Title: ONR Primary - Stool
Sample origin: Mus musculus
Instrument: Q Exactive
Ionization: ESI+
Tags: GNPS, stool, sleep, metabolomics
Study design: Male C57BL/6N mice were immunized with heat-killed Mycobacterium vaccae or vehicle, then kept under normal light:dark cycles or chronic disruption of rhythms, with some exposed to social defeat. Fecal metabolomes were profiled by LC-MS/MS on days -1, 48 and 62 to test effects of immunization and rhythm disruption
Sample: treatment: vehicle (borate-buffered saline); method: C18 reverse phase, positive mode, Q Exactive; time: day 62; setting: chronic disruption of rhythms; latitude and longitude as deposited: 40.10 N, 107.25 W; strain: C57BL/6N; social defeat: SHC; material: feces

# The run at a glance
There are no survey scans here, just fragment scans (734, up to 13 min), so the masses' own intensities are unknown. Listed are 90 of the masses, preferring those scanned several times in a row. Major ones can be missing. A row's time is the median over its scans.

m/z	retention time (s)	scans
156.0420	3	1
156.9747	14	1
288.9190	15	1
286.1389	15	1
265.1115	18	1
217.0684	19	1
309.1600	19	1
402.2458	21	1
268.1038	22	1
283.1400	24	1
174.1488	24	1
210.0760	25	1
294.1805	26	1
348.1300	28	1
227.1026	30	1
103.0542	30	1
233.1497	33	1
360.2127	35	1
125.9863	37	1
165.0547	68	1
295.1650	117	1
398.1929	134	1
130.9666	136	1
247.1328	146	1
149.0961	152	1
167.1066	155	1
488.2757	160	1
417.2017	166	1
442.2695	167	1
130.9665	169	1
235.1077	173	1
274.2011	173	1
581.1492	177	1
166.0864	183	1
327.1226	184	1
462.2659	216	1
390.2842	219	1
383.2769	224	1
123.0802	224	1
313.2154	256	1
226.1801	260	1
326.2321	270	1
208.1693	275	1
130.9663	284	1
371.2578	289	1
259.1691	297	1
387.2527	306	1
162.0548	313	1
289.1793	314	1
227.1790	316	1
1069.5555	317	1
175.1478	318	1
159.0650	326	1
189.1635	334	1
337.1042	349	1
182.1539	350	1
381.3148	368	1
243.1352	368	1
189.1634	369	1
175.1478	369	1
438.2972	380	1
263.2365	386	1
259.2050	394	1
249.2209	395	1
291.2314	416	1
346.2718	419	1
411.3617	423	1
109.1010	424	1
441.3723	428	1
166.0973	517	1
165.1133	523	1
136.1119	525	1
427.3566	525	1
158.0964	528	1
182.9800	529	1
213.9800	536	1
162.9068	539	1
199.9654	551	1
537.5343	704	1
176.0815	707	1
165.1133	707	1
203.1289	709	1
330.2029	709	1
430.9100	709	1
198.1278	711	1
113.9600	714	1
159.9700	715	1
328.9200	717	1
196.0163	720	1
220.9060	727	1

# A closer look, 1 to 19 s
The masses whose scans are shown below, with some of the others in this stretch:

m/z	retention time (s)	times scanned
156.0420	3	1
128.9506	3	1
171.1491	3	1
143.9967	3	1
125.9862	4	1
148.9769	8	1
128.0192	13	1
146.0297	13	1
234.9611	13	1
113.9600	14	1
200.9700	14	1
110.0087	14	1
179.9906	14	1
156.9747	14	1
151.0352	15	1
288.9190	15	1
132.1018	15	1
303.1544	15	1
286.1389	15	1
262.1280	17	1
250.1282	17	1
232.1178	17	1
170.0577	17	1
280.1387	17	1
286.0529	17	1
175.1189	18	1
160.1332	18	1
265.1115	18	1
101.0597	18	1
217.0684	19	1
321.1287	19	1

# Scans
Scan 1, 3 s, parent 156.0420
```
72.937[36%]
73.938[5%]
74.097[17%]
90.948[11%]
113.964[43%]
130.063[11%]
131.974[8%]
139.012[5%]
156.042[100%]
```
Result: Likely inorganic or metal-containing ion. This scan alone may not settle the call. Estimated probability 0.78.

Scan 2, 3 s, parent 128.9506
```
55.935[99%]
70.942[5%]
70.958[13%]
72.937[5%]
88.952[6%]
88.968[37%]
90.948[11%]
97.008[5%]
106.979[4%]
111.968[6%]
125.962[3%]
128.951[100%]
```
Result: Likely inorganic or metal-containing ion. Estimated probability 0.80.

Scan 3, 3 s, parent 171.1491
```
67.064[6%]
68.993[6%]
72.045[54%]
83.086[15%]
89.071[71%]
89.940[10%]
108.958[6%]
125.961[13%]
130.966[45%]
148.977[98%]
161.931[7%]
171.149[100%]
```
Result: Tentative composition C9H19N2O+.

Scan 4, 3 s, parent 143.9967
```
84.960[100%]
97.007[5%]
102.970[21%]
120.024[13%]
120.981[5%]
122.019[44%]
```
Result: Likely inorganic or metal-containing ion. This scan alone may not settle the call. Estimated probability 0.78.

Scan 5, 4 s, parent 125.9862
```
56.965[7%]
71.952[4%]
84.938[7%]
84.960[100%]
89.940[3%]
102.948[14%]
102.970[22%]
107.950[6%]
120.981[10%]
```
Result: Likely inorganic or metal-containing ion. Estimated probability 0.80.

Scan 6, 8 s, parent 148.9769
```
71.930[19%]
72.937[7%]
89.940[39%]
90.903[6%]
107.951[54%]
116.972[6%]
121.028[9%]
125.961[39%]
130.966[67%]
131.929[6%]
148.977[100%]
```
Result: Likely inorganic or metal-containing ion. Estimated probability 0.80.

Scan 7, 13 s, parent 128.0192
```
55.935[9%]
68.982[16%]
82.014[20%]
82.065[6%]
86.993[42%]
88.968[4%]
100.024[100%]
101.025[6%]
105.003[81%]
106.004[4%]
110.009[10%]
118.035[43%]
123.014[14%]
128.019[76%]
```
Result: Likely magnesium adduct ion: MgC3H6NO3+. Estimated probability 0.73.

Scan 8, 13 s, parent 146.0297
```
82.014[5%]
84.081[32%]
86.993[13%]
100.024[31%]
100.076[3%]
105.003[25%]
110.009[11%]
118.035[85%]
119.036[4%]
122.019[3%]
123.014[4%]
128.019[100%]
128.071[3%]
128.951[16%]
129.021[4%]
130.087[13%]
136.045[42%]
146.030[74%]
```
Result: Likely magnesium adduct ion: MgC3H8NO4+. Estimated probability 0.81.

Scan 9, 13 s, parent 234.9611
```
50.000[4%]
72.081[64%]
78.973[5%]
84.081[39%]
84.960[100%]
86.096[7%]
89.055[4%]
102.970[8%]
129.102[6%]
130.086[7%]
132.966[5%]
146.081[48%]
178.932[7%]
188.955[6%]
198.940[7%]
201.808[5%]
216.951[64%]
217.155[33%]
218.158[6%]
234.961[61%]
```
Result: Likely inorganic or metal-containing ion. Estimated probability 0.80.

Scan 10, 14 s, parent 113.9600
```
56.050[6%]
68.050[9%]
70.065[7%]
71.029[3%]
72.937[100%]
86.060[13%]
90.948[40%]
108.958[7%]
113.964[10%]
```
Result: Likely inorganic or metal-containing ion. Estimated probability 0.80.

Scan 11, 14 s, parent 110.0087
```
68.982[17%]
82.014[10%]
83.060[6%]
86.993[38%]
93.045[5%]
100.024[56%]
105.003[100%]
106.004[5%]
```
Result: Likely magnesium adduct ion: MgC3H4NO2+. Estimated probability 0.96.

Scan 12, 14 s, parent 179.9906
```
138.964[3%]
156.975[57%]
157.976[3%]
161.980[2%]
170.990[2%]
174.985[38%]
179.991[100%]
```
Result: Likely inorganic or metal-containing ion. Estimated probability 0.80.

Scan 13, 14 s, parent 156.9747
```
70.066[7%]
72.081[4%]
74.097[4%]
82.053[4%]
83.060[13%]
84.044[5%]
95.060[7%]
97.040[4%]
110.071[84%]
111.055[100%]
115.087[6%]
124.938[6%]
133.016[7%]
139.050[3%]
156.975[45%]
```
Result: Formula: undetermined. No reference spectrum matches.

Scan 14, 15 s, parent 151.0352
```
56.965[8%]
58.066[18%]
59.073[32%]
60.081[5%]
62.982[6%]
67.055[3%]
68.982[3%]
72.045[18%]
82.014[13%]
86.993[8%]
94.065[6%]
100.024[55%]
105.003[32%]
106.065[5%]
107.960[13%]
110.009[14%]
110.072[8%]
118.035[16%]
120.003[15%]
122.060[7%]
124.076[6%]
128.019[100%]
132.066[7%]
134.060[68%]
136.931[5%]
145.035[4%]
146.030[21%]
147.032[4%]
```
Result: Likely magnesium adduct ion: MgC5H7N2O2+. Estimated probability 0.65.

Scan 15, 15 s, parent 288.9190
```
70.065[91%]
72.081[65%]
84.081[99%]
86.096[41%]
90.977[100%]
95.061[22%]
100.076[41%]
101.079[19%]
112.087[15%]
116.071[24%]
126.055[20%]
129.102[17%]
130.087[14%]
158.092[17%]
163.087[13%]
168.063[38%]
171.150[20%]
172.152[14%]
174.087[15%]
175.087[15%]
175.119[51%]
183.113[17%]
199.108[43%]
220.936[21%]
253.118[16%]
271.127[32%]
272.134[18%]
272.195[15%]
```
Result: Likely inorganic or metal-containing ion. This scan alone may not settle the call. Estimated probability 0.78.

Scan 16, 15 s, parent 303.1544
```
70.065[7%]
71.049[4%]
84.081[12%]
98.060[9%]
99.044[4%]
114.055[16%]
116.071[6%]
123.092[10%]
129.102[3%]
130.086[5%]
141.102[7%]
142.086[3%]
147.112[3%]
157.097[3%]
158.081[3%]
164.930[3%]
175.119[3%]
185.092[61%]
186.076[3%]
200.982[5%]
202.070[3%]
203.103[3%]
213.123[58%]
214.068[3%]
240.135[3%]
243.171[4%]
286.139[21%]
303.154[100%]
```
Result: Tentative composition C13H23N2O6+. This scan alone may not settle the call. Estimated probability 0.71.
Assigned peaks:
303.154 precursor
213.123 C10H17N2O3+ (C3H6O3 lost)
203.103 C8H15N2O4+
202.070 C8H12NO5+
186.076 C8H12NO4+
185.092 C8H13N2O3+
158.081 C7H12NO3+
157.097 C7H13N2O2+
147.112 C6H15N2O2+
142.086 C7H12NO2+
141.102 C7H13N2O+
130.086 C6H12NO2+
129.102 C6H13N2O+
123.092 C7H11N2+
116.071 C5H10NO2+
114.055 C5H8NO2+
99.044 C5H7O2+
98.060 C5H8NO+
84.081 C5H10N+
71.049 C4H7O+
70.065 C4H8N+

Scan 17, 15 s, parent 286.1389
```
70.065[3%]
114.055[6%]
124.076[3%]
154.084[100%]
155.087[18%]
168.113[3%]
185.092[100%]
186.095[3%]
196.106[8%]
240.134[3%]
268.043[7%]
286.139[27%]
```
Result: Tentative composition C12H20N3O5+. This scan alone may not settle the call.

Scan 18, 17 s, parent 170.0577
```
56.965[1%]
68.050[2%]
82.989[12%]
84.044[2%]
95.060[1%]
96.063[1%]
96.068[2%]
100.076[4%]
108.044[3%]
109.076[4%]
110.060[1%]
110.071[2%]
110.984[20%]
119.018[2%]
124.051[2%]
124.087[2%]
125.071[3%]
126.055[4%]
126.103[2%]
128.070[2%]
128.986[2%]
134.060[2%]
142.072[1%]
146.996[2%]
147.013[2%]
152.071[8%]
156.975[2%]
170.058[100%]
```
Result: Tentative composition C6H13KNO2+. Another ion of the same compound would help confirm this. Estimated probability 0.75.
Assigned peaks:
170.058 precursor
110.984 C3H4KO2+ (C3H9N lost)
100.076 C5H10NO+ (CH3KO lost)
84.044 C4H6NO+
82.989 C2H4KO+ (C4H9NO lost)
68.050 C4H6N+

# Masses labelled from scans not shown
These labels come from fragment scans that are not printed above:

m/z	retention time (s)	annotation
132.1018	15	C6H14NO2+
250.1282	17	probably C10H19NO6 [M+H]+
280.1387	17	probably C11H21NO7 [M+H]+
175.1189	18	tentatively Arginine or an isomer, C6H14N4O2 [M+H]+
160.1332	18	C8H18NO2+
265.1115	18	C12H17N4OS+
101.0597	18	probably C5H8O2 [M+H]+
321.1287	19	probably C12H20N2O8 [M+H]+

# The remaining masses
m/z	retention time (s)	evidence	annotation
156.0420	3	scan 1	probably an inorganic or metal-containing ion
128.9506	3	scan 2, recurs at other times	probably an inorganic or metal-containing ion (perhaps background, or a peak's tail)
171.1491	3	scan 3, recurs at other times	tentatively C9H19N2O+ (perhaps background, or a peak's tail)
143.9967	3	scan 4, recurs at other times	probably an inorganic or metal-containing ion (perhaps background, or a peak's tail)
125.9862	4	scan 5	probably an inorganic or metal-containing ion
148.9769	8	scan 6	probably an inorganic or metal-containing ion
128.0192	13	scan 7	probably a magnesium adduct ion
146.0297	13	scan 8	probably a magnesium adduct ion
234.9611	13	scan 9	probably an inorganic or metal-containing ion
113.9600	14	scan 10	probably an inorganic or metal-containing ion
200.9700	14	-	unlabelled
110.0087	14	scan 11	probably a magnesium adduct ion
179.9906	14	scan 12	probably an inorganic or metal-containing ion
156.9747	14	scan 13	unlabelled
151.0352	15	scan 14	probably a magnesium adduct ion
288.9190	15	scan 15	probably an inorganic or metal-containing ion
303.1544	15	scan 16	tentatively C13H23N2O6+
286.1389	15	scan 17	tentatively C12H20N3O5+
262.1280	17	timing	probably [M+H-H2O]+ of the molecule that gives 280.1387 (C11H21NO7)
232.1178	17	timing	probably [M+H-H2O]+ of the molecule that gives 250.1282 (C10H19NO6)
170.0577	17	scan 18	tentatively C6H13KNO2+
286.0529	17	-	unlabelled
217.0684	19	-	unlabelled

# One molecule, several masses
- At 17 s, 2 masses probably come from one molecule, C10H19NO6: 250.1282 [M+H]+ and 232.1178 [M+H-H2O]+.
- At 17 s, 2 masses probably come from one molecule, C11H21NO7: 280.1387 [M+H]+ and 262.1280 [M+H-H2O]+.